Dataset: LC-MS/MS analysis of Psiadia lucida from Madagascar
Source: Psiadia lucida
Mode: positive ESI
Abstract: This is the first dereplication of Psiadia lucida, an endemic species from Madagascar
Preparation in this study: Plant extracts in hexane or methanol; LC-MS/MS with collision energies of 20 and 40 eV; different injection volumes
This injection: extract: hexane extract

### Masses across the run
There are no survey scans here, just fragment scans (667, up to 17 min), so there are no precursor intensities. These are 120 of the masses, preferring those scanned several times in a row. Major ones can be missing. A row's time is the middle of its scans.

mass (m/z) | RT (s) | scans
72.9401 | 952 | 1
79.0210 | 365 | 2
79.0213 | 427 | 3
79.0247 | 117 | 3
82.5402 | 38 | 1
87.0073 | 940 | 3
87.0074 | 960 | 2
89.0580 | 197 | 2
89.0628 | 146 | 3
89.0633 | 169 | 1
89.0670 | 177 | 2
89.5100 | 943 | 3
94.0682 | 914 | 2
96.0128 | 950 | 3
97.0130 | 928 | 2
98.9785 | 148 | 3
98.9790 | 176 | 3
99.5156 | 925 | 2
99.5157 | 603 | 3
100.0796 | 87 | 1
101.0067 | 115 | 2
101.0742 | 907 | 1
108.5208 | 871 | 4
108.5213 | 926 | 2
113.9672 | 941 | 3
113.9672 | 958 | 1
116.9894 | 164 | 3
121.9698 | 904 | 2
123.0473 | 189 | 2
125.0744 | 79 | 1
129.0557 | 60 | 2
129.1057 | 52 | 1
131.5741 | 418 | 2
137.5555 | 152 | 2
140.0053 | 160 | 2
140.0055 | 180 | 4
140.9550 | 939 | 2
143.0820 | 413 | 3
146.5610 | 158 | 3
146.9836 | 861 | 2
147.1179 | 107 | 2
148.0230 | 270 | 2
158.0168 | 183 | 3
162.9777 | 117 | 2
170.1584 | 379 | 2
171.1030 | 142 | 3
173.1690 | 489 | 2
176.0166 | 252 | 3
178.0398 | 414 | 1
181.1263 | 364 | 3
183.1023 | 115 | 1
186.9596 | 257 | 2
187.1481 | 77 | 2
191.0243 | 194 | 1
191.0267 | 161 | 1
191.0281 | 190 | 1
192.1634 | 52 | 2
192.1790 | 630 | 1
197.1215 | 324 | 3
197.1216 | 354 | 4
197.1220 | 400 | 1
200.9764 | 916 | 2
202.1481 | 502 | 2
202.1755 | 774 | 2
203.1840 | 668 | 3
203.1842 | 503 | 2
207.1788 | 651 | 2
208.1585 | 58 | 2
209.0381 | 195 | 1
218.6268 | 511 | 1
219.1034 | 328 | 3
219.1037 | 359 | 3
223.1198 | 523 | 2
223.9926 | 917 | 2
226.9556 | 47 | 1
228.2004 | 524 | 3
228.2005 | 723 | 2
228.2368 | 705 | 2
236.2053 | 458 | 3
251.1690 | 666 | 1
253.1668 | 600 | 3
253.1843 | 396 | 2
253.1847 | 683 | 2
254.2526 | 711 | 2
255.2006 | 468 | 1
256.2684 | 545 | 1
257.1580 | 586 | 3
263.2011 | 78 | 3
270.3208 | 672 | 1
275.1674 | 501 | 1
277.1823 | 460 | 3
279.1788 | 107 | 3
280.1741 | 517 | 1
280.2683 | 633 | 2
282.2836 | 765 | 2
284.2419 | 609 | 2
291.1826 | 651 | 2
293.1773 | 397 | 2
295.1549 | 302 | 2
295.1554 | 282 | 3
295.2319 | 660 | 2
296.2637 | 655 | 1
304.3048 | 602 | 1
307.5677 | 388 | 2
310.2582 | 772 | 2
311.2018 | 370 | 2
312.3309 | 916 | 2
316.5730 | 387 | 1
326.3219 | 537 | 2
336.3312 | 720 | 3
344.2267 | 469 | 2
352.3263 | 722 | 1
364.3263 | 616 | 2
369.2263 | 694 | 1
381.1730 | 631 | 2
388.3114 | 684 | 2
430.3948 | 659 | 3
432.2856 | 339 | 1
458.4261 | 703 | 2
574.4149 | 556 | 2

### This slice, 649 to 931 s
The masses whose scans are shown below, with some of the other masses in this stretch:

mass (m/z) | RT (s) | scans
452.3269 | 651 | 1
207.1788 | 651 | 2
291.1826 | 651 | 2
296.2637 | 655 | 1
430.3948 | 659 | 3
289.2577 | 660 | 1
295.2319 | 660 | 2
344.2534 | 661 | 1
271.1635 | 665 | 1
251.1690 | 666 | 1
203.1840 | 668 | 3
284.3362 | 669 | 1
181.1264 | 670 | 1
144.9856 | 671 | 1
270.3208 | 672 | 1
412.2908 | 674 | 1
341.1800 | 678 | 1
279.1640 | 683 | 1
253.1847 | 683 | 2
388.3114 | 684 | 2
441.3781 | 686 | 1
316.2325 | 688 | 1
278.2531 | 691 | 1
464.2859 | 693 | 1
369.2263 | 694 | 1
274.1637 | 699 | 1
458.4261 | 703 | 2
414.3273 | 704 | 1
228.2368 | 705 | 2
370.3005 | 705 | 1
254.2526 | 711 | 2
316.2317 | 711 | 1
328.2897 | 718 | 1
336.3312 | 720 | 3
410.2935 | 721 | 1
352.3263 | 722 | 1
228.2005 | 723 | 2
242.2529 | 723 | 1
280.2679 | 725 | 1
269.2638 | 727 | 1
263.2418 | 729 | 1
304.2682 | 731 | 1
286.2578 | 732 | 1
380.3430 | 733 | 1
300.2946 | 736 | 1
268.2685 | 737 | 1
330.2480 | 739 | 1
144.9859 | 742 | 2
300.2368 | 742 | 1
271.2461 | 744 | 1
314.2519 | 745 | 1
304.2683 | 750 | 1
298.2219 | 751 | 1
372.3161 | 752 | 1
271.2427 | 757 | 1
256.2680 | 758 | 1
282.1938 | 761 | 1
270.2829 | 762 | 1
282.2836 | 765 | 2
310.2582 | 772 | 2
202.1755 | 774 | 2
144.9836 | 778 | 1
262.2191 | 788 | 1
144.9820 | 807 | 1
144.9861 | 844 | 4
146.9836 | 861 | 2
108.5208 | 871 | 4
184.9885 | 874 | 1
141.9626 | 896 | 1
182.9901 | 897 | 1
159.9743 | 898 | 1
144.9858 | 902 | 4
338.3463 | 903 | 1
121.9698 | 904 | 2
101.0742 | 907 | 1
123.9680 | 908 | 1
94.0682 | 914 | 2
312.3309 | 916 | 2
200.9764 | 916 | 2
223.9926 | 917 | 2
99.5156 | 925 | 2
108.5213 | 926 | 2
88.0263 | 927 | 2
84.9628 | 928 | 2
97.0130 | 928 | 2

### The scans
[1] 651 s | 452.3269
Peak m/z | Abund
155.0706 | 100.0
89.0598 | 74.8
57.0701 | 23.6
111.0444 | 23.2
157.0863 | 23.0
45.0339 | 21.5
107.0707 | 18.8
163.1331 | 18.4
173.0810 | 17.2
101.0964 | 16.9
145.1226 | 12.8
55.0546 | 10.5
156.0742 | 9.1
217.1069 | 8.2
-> Tentatively Bis[2-(2-butoxyethoxy)ethyl] hexandioate, CCCCOCCOCCOC(=O)CCCCC(=O)OCCOCCOCCCC (C22H42O8, [M+NH4]+). This scan alone may not settle the call.
Ranked candidates for C22H42O8 [M+NH4]+: 0.63 Bis[2-(2-butoxyethoxy)ethyl] hexandioate, CCCCOCCOCCOC(=O)CCCCC(=O)OCCOCCOCCCC | 0.05 bis[2-[2-(2-methylpropoxy)ethoxy]ethyl] hexanedioate, CC(C)COCCOCCOC(=O)CCCCC(=O)OCCOCCOCC(C)C | 0.32 none of these
Annotated peaks: 45.0339 C2H5O+ | 55.0546 C4H7+ | 57.0701 C4H9+ | 89.0598 C4H9O2+ | 101.0964 C6H13O+ | 107.0707 C4H11O3+ | 111.0444 C6H7O2+ | 145.1226 C8H17O2+ | 155.0706 C8H11O3+ | 157.0863 C8H13O3+ | 163.1331 C8H19O3+ | 173.0810 C8H13O4+ | 217.1069 C10H17O5+

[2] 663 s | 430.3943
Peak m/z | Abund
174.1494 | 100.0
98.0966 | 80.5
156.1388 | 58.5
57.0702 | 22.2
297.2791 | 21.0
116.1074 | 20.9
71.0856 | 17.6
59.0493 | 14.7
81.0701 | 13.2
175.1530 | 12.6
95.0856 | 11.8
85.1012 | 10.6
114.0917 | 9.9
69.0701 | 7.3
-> Likely formula C25H51NO4 ([M+H]+, ion C25H52NO4+). Likely class: Fatty Acyls.
Ranked candidates for C25H51NO4 [M+H]+: 0.19 CCCCCCCCCCCCCCCC(=O)OC(C)CN(CC(C)O)CC(C)O (in silico) | 0.81 none of these
Annotated peaks: 57.0702 C4H9+ | 59.0493 C3H7O+ | 69.0701 C5H9+ | 71.0856 C5H11+ | 81.0701 C6H9+ | 85.1012 C6H13+ | 95.0856 C7H11+ | 98.0966 C6H12N+ | 114.0917 C6H12NO+ | 116.1074 C6H14NO+ | 156.1388 C9H18NO+ | 174.1494 C9H20NO2+ | 297.2791 C19H37O2+

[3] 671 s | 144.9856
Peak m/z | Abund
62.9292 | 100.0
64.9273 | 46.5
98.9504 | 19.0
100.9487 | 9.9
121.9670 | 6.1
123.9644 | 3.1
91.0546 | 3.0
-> Likely inorganic or metal-containing ion.

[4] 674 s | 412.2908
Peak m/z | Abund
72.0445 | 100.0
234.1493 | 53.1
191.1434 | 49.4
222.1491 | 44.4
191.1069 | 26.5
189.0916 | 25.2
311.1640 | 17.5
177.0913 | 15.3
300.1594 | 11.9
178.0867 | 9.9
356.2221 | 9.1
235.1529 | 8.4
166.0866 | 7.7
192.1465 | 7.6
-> Likely formula C26H37NO3 ([M+H]+, ion C26H38NO3+). Likely class: Benzene and substituted derivatives.
Annotated peaks: 72.0445 C3H6NO+ | 166.0866 C9H12NO2+ | 177.0913 C11H13O2+ | 178.0867 C10H12NO2+ | 189.0916 C12H13O2+ | 191.1069 C12H15O2+ | 191.1434 C13H19O+ | 222.1491 C13H20NO2+ | 234.1493 C14H20NO2+ | 300.1594 C18H22NO3+ | 311.1640 C20H23O3+ | 356.2221 C22H30NO3+

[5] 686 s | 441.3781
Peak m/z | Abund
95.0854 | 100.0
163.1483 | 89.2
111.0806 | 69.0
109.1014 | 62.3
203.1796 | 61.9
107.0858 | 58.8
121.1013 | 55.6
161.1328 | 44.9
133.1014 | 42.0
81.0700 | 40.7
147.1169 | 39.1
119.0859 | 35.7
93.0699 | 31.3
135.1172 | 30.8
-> Composition C30H49O2+; not identified further. Likely class: Prenol lipids.
Annotated peaks: 81.0700 C6H9+ | 93.0699 C7H9+ | 95.0854 C7H11+ | 107.0858 C8H11+ | 109.1014 C8H13+ | 111.0806 C7H11O+ | 119.0859 C9H11+ | 121.1013 C9H13+ | 133.1014 C10H13+ | 135.1172 C10H15+ | 147.1169 C11H15+ | 161.1328 C12H17+ | 163.1483 C12H19+ | 203.1796 C15H23+

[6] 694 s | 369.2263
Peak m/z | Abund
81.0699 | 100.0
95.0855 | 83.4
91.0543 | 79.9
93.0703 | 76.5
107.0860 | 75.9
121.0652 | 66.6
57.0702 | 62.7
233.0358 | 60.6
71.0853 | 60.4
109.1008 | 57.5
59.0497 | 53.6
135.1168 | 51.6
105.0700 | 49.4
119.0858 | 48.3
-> Best ion formula, uncertain: C18H34NaO6+.
Ranked candidates for C18H34O6 [M+Na]+: 0.16 Sorbitan monolaurate, CCCCCCCCCCCC(=O)OCC(O)C1OCC(O)C1O | 0.84 none of these
Annotated peaks: 57.0702 C4H9+ | 59.0497 C3H7O+ | 71.0853 C5H11+ | 81.0699 C6H9+ | 91.0543 C7H7+ | 93.0703 C7H9+ | 95.0855 C7H11+ | 105.0700 C8H9+ | 107.0860 C8H11+ | 109.1008 C8H13+ | 119.0858 C9H11+ | 121.0652 C8H9O+ | 135.1168 C10H15+

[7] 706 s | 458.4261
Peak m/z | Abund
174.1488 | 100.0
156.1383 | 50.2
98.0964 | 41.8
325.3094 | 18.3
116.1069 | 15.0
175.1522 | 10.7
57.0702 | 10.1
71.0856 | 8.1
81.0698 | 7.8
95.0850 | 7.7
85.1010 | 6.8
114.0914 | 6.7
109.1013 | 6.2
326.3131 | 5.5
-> Composition C27H56NO4+; not identified further. Likely class: Fatty Acyls.
Ranked candidates for C27H55NO4 [M+H]+: 0.12 CCCCCCCCCCCCCCCCCC(=O)OC(C)CN(CC(C)O)CC(C)O (in silico) | 0.88 none of these
Annotated peaks: 57.0702 C4H9+ | 71.0856 C5H11+ | 81.0698 C6H9+ | 85.1010 C6H13+ | 95.0850 C7H11+ | 98.0964 C6H12N+ | 109.1013 C8H13+ | 114.0914 C6H12NO+ | 116.1069 C6H14NO+ | 156.1383 C9H18NO+ | 174.1488 C9H20NO2+ | 325.3094 C21H41O2+

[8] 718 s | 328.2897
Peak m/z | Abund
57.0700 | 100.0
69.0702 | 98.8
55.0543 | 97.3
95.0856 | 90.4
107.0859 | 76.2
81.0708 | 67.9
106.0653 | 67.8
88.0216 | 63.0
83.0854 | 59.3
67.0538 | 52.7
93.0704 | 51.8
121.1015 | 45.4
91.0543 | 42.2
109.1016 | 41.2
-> Best ion formula, uncertain: C19H38NO3+. This scan alone may not settle the call.
Annotated peaks: 55.0543 C4H7+ | 57.0700 C4H9+ | 67.0538 C5H7+ | 69.0702 C5H9+ | 81.0708 C6H9+ | 83.0854 C6H11+ | 91.0543 C7H7+ | 93.0704 C7H9+ | 95.0856 C7H11+ | 106.0653 C7H8N+ | 107.0859 C8H11+ | 109.1016 C8H13+ | 121.1015 C9H13+

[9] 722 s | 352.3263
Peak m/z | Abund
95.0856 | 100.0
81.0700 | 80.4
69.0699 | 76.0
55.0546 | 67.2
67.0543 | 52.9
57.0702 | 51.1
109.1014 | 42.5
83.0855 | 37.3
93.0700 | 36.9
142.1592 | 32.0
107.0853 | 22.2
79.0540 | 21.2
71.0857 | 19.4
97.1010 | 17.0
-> Composition C22H42NO2+; not identified further.
Annotated peaks: 55.0546 C4H7+ | 57.0702 C4H9+ | 67.0543 C5H7+ | 69.0699 C5H9+ | 71.0857 C5H11+ | 79.0540 C6H7+ | 81.0700 C6H9+ | 83.0855 C6H11+ | 93.0700 C7H9+ | 95.0856 C7H11+ | 97.1010 C7H13+ | 107.0853 C8H11+ | 109.1014 C8H13+ | 142.1592 C9H20N+

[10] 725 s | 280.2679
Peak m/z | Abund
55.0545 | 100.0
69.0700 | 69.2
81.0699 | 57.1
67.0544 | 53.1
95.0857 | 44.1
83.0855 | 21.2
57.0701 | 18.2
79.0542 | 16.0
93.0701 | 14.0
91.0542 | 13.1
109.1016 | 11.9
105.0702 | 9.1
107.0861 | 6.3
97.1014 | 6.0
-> Composition C18H34NO+; not identified further.
Annotated peaks: 55.0545 C4H7+ | 57.0701 C4H9+ | 67.0544 C5H7+ | 69.0700 C5H9+ | 79.0542 C6H7+ | 81.0699 C6H9+ | 83.0855 C6H11+ | 91.0542 C7H7+ | 93.0701 C7H9+ | 95.0857 C7H11+ | 97.1014 C7H13+ | 105.0702 C8H9+ | 107.0861 C8H11+ | 109.1016 C8H13+

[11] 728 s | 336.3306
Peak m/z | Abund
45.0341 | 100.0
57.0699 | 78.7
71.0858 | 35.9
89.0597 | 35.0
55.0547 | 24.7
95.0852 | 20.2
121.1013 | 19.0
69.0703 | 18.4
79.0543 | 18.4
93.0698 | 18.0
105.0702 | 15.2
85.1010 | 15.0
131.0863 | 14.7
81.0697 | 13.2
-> Composition C22H42NO+; not identified further. This scan alone may not settle the call.
Annotated peaks: 45.0341 C2H5O+ | 55.0547 C4H7+ | 57.0699 C4H9+ | 69.0703 C5H9+ | 71.0858 C5H11+ | 79.0543 C6H7+ | 81.0697 C6H9+ | 85.1010 C6H13+ | 93.0698 C7H9+ | 95.0852 C7H11+ | 105.0702 C8H9+ | 121.1013 C9H13+ | 131.0863 C10H11+

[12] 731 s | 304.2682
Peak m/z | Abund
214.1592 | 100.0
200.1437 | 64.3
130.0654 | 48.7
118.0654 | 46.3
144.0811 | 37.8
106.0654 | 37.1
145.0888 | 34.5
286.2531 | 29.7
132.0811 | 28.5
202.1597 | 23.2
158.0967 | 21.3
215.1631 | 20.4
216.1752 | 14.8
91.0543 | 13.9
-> Best ion formula, uncertain: C20H34NO+.
Annotated peaks: 91.0543 C7H7+ | 106.0654 C7H8N+ | 118.0654 C8H8N+ | 130.0654 C9H8N+ | 132.0811 C9H10N+ | 144.0811 C10H10N+ | 145.0888 C10H11N+• | 158.0967 C11H12N+ | 202.1597 C14H20N+ | 216.1752 C15H22N+ | 286.2531 C20H32N+

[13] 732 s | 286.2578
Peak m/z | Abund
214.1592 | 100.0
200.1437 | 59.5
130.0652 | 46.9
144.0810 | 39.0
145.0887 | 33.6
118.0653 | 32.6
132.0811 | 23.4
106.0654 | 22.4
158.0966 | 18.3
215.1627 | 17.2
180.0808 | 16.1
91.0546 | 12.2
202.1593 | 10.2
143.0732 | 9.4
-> Best ion formula, uncertain: C20H32N+.
Annotated peaks: 91.0546 C7H7+ | 106.0654 C7H8N+ | 118.0653 C8H8N+ | 130.0652 C9H8N+ | 132.0811 C9H10N+ | 144.0810 C10H10N+ | 145.0887 C10H11N+• | 158.0966 C11H12N+ | 200.1437 C14H18N+ | 202.1593 C14H20N+ | 214.1592 C15H20N+

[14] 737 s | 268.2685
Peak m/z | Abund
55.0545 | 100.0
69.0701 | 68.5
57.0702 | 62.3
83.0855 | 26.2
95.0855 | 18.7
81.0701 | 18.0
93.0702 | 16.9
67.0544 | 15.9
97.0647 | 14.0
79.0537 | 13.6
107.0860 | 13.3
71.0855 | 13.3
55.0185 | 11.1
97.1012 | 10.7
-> Composition C17H34NO+; not identified further.
Annotated peaks: 55.0185 C3H3O+ | 55.0545 C4H7+ | 57.0702 C4H9+ | 67.0544 C5H7+ | 69.0701 C5H9+ | 71.0855 C5H11+ | 79.0537 C6H7+ | 81.0701 C6H9+ | 83.0855 C6H11+ | 93.0702 C7H9+ | 95.0855 C7H11+ | 97.0647 C6H9O+ | 97.1012 C7H13+ | 107.0860 C8H11+

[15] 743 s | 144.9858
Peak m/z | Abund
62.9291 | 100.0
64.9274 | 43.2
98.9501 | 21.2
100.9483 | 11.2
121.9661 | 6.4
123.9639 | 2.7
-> Likely inorganic or metal-containing ion.

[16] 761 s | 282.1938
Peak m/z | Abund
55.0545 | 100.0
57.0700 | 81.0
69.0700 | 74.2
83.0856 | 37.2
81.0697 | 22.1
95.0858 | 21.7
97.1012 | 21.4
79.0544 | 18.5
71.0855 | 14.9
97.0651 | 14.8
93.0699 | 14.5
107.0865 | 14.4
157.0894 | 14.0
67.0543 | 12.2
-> Best ion formula, uncertain: C12H28NO6+. This spectrum alone may not be enough to confirm it.
Annotated peaks: 55.0545 C4H7+ | 57.0700 C4H9+ | 67.0543 C5H7+ | 69.0700 C5H9+ | 71.0855 C5H11+ | 79.0544 C6H7+ | 81.0697 C6H9+ | 83.0856 C6H11+ | 93.0699 C7H9+ | 95.0858 C7H11+ | 97.0651 C6H9O+ | 97.1012 C7H13+ | 107.0865 C8H11+

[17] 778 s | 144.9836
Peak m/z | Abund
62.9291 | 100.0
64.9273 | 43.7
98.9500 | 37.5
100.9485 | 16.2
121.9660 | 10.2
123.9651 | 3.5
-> Likely inorganic or metal-containing ion.

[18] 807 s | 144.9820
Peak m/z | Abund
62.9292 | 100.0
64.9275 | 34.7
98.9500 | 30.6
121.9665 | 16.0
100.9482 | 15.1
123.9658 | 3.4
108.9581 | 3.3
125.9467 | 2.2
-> Likely inorganic or metal-containing ion.

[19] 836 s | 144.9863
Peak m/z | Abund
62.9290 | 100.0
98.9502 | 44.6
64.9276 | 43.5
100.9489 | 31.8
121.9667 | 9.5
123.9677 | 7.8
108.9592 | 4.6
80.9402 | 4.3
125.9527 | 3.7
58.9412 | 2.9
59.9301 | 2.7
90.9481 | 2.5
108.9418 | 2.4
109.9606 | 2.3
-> Likely inorganic or metal-containing ion.

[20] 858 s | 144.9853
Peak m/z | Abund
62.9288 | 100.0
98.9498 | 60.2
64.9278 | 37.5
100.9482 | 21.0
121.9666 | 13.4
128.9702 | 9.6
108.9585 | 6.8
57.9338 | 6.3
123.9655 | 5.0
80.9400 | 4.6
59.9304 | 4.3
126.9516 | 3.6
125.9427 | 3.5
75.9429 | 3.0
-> Likely inorganic or metal-containing ion.

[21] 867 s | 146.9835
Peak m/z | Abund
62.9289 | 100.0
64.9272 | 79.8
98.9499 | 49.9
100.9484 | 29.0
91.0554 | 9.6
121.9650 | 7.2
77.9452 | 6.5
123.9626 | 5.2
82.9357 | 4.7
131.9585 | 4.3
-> Likely inorganic or metal-containing ion.

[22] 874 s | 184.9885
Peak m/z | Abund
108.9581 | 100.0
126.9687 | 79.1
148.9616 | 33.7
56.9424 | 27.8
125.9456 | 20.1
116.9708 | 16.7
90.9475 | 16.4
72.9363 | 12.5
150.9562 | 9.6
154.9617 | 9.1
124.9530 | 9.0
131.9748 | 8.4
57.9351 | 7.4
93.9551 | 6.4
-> Likely inorganic or metal-containing ion.

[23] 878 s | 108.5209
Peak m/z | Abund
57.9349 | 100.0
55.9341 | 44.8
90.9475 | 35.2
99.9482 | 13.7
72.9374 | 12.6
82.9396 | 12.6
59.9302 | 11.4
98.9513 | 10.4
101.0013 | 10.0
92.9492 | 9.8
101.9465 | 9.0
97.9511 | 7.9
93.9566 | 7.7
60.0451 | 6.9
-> Likely inorganic or metal-containing ion.

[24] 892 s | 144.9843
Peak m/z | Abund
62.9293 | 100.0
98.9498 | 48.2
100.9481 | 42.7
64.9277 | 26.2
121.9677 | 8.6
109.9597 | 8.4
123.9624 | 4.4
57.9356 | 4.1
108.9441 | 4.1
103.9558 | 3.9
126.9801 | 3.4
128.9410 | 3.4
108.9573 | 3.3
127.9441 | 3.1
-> Likely inorganic or metal-containing ion.

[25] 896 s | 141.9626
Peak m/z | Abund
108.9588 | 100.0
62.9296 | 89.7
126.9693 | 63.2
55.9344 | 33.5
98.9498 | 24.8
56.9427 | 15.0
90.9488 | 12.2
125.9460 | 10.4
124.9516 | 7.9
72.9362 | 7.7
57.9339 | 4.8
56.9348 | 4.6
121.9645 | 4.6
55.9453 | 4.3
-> Likely inorganic or metal-containing ion.

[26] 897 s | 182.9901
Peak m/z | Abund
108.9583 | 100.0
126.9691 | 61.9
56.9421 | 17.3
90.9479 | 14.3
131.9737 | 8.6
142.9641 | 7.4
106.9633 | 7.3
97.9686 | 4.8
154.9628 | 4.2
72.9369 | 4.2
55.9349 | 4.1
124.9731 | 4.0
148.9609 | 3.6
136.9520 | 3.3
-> Likely inorganic or metal-containing ion.

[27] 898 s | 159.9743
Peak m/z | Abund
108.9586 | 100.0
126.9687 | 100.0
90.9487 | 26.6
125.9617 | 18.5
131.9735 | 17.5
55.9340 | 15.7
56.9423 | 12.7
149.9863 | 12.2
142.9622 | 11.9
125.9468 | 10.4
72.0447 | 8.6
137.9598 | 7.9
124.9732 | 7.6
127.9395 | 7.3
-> Likely inorganic or metal-containing ion.

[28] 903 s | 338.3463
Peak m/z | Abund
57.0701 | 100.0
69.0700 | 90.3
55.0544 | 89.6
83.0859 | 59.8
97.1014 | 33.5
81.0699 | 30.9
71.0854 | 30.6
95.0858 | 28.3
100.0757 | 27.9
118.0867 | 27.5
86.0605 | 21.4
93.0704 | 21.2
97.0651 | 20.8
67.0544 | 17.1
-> Likely formula C22H43NO ([M+H]+, ion C22H44NO+). Likely class: Fatty Acyls.
Annotated peaks: 55.0544 C4H7+ | 57.0701 C4H9+ | 67.0544 C5H7+ | 69.0700 C5H9+ | 71.0854 C5H11+ | 81.0699 C6H9+ | 83.0859 C6H11+ | 86.0605 C4H8NO+ | 93.0704 C7H9+ | 95.0858 C7H11+ | 97.0651 C6H9O+ | 97.1014 C7H13+ | 100.0757 C5H10NO+

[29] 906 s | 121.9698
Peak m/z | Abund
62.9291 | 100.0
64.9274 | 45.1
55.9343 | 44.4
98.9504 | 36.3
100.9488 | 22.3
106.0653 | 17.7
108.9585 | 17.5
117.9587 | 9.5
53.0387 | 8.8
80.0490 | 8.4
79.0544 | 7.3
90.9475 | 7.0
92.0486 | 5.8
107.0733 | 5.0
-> Likely inorganic or metal-containing ion.

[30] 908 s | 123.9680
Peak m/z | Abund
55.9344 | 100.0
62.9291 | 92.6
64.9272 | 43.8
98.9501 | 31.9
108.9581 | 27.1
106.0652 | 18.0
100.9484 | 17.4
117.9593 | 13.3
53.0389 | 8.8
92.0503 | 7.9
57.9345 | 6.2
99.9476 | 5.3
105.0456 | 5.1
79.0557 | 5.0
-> Likely inorganic or metal-containing ion.

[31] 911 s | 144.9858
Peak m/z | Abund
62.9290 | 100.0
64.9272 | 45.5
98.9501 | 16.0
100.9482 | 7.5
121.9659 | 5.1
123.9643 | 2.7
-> Likely inorganic or metal-containing ion.

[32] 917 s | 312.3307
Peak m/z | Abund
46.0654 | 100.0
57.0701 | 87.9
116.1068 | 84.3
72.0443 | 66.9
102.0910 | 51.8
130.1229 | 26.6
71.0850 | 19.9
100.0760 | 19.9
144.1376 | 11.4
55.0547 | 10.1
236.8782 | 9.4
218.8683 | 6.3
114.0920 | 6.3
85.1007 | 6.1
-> Best ion formula, uncertain: C20H42NO+.
Annotated peaks: 46.0654 C2H8N+ | 55.0547 C4H7+ | 57.0701 C4H9+ | 71.0850 C5H11+ | 72.0443 C3H6NO+ | 85.1007 C6H13+ | 100.0760 C5H10NO+ | 102.0910 C5H12NO+ | 114.0920 C6H12NO+ | 116.1068 C6H14NO+ | 130.1229 C7H16NO+ | 144.1376 C8H18NO+

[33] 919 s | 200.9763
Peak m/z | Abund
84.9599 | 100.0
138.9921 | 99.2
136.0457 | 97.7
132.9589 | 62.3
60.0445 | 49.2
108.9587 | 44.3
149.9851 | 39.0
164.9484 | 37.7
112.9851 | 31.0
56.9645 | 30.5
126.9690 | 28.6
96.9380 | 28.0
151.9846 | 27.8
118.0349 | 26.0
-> Likely inorganic or metal-containing ion.

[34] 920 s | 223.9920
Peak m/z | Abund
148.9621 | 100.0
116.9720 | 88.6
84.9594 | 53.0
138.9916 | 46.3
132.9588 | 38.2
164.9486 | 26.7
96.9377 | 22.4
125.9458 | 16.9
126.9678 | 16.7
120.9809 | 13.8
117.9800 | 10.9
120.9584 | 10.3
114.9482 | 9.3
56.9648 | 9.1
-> Likely inorganic or metal-containing ion.

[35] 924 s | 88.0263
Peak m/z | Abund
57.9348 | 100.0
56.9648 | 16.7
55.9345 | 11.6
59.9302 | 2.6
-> Likely inorganic or metal-containing ion.

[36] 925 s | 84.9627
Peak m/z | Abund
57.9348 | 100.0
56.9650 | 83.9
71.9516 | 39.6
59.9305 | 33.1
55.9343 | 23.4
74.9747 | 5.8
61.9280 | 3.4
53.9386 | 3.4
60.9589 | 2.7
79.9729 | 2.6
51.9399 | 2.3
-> Likely inorganic or metal-containing ion.

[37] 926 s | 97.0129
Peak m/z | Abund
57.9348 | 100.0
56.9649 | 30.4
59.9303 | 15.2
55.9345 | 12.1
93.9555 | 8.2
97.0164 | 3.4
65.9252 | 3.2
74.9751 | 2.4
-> Likely inorganic or metal-containing ion.

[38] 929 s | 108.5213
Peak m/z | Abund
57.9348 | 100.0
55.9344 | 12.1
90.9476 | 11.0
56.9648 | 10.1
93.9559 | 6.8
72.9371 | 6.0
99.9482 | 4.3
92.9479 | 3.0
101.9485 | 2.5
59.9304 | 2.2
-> Likely inorganic or metal-containing ion.

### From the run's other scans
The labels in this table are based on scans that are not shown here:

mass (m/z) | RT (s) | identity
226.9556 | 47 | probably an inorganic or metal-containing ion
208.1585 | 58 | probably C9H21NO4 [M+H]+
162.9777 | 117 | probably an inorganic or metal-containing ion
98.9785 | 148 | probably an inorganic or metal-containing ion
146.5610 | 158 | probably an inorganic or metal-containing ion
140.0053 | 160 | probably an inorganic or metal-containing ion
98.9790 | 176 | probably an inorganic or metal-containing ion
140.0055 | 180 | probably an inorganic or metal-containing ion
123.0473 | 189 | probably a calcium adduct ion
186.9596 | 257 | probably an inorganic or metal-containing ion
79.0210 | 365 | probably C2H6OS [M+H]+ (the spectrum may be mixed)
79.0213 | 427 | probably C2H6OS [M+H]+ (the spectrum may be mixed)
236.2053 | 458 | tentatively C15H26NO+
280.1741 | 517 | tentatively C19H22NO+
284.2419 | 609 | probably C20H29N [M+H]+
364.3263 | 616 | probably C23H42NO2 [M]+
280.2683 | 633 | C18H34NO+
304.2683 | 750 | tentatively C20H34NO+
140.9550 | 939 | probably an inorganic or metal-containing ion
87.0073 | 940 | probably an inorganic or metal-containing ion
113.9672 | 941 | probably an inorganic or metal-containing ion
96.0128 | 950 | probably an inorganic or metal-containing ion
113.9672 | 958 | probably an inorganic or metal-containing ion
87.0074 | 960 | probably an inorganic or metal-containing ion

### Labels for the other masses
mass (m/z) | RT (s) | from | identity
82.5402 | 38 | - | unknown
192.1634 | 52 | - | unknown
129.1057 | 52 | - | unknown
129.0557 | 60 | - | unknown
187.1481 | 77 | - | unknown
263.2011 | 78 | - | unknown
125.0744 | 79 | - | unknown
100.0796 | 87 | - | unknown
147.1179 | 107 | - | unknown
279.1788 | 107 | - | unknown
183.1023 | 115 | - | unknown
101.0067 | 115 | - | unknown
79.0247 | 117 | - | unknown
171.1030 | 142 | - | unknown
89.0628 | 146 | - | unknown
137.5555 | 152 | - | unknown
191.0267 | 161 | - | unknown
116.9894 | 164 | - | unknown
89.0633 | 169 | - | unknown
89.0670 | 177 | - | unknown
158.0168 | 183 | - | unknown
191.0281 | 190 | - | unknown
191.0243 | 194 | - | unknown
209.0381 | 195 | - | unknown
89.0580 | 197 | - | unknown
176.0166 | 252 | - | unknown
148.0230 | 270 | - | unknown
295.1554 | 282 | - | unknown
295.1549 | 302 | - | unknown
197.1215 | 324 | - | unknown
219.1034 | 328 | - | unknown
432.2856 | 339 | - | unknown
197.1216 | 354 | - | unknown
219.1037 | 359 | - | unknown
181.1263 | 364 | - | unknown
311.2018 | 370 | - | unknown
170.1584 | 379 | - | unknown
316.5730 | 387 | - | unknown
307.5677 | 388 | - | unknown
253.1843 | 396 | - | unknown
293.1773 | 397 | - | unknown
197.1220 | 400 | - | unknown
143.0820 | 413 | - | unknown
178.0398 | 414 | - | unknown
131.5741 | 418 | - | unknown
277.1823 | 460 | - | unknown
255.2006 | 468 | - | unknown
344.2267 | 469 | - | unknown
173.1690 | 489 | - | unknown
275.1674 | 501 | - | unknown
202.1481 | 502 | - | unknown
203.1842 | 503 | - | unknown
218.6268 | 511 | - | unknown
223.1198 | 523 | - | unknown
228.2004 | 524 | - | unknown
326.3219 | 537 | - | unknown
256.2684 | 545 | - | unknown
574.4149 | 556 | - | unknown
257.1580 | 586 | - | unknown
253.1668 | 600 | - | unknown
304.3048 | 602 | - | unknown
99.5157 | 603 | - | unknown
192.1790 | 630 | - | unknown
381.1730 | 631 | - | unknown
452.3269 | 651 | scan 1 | tentatively Bis[2-(2-butoxyethoxy)ethyl] hexandioate, C22H42O8 [M+NH4]+, usually a lab contaminant
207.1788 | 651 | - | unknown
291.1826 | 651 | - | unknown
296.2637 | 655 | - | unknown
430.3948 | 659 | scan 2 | probably C25H51NO4 [M+H]+
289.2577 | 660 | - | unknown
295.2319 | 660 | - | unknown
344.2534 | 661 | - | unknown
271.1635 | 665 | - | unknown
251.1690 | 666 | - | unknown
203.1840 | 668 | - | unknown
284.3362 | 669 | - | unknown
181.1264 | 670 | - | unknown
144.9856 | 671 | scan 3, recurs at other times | probably an inorganic or metal-containing ion (perhaps background, or a peak's tail)
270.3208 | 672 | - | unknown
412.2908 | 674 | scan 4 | probably C26H37NO3 [M+H]+
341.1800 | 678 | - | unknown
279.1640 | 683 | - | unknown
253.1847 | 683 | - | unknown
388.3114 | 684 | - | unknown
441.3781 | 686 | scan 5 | C30H49O2+
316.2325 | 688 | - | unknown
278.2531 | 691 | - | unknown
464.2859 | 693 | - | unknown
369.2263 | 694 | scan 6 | tentatively C18H34NaO6+
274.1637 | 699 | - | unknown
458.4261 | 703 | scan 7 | C27H56NO4+
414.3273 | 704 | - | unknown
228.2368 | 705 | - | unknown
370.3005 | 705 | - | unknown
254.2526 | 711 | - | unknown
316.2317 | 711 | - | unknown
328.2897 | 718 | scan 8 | tentatively C19H38NO3+
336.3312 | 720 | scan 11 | probably C22H42NO+
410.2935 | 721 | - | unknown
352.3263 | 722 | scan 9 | C22H42NO2+
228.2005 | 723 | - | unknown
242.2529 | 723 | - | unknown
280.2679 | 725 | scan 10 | C18H34NO+
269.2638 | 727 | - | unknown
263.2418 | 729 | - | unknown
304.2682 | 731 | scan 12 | tentatively C20H34NO+
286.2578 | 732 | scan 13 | tentatively C20H32N+
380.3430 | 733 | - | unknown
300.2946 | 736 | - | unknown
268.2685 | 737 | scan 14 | C17H34NO+
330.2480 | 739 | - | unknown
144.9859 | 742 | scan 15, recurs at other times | probably an inorganic or metal-containing ion (perhaps background, or a peak's tail)
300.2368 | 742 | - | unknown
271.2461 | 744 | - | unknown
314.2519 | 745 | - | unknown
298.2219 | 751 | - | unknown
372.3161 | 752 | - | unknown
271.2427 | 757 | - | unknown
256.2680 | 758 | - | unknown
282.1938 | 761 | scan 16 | tentatively C12H28NO6+
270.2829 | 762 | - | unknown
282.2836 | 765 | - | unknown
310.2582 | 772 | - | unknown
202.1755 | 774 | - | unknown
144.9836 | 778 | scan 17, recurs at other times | probably an inorganic or metal-containing ion (perhaps background, or a peak's tail)
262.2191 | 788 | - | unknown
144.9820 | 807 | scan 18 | probably an inorganic or metal-containing ion
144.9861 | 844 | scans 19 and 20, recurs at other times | probably an inorganic or metal-containing ion (perhaps background, or a peak's tail)
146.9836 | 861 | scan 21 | probably an inorganic or metal-containing ion
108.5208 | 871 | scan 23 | probably an inorganic or metal-containing ion
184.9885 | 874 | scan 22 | probably an inorganic or metal-containing ion
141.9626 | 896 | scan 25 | probably an inorganic or metal-containing ion
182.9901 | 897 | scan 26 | probably an inorganic or metal-containing ion
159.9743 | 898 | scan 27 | probably an inorganic or metal-containing ion
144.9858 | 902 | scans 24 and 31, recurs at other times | probably an inorganic or metal-containing ion (perhaps background, or a peak's tail)
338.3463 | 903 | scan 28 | probably C22H43NO [M+H]+
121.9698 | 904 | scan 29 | probably an inorganic or metal-containing ion
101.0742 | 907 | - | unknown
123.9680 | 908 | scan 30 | probably an inorganic or metal-containing ion
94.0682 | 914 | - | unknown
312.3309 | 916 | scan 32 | tentatively C20H42NO+
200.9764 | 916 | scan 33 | probably an inorganic or metal-containing ion
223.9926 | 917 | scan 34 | probably an inorganic or metal-containing ion
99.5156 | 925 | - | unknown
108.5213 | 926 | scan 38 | probably an inorganic or metal-containing ion
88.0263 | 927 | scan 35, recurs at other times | probably an inorganic or metal-containing ion (perhaps background, or a peak's tail)
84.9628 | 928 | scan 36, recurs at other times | probably an inorganic or metal-containing ion (perhaps background, or a peak's tail)
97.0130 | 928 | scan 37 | probably an inorganic or metal-containing ion
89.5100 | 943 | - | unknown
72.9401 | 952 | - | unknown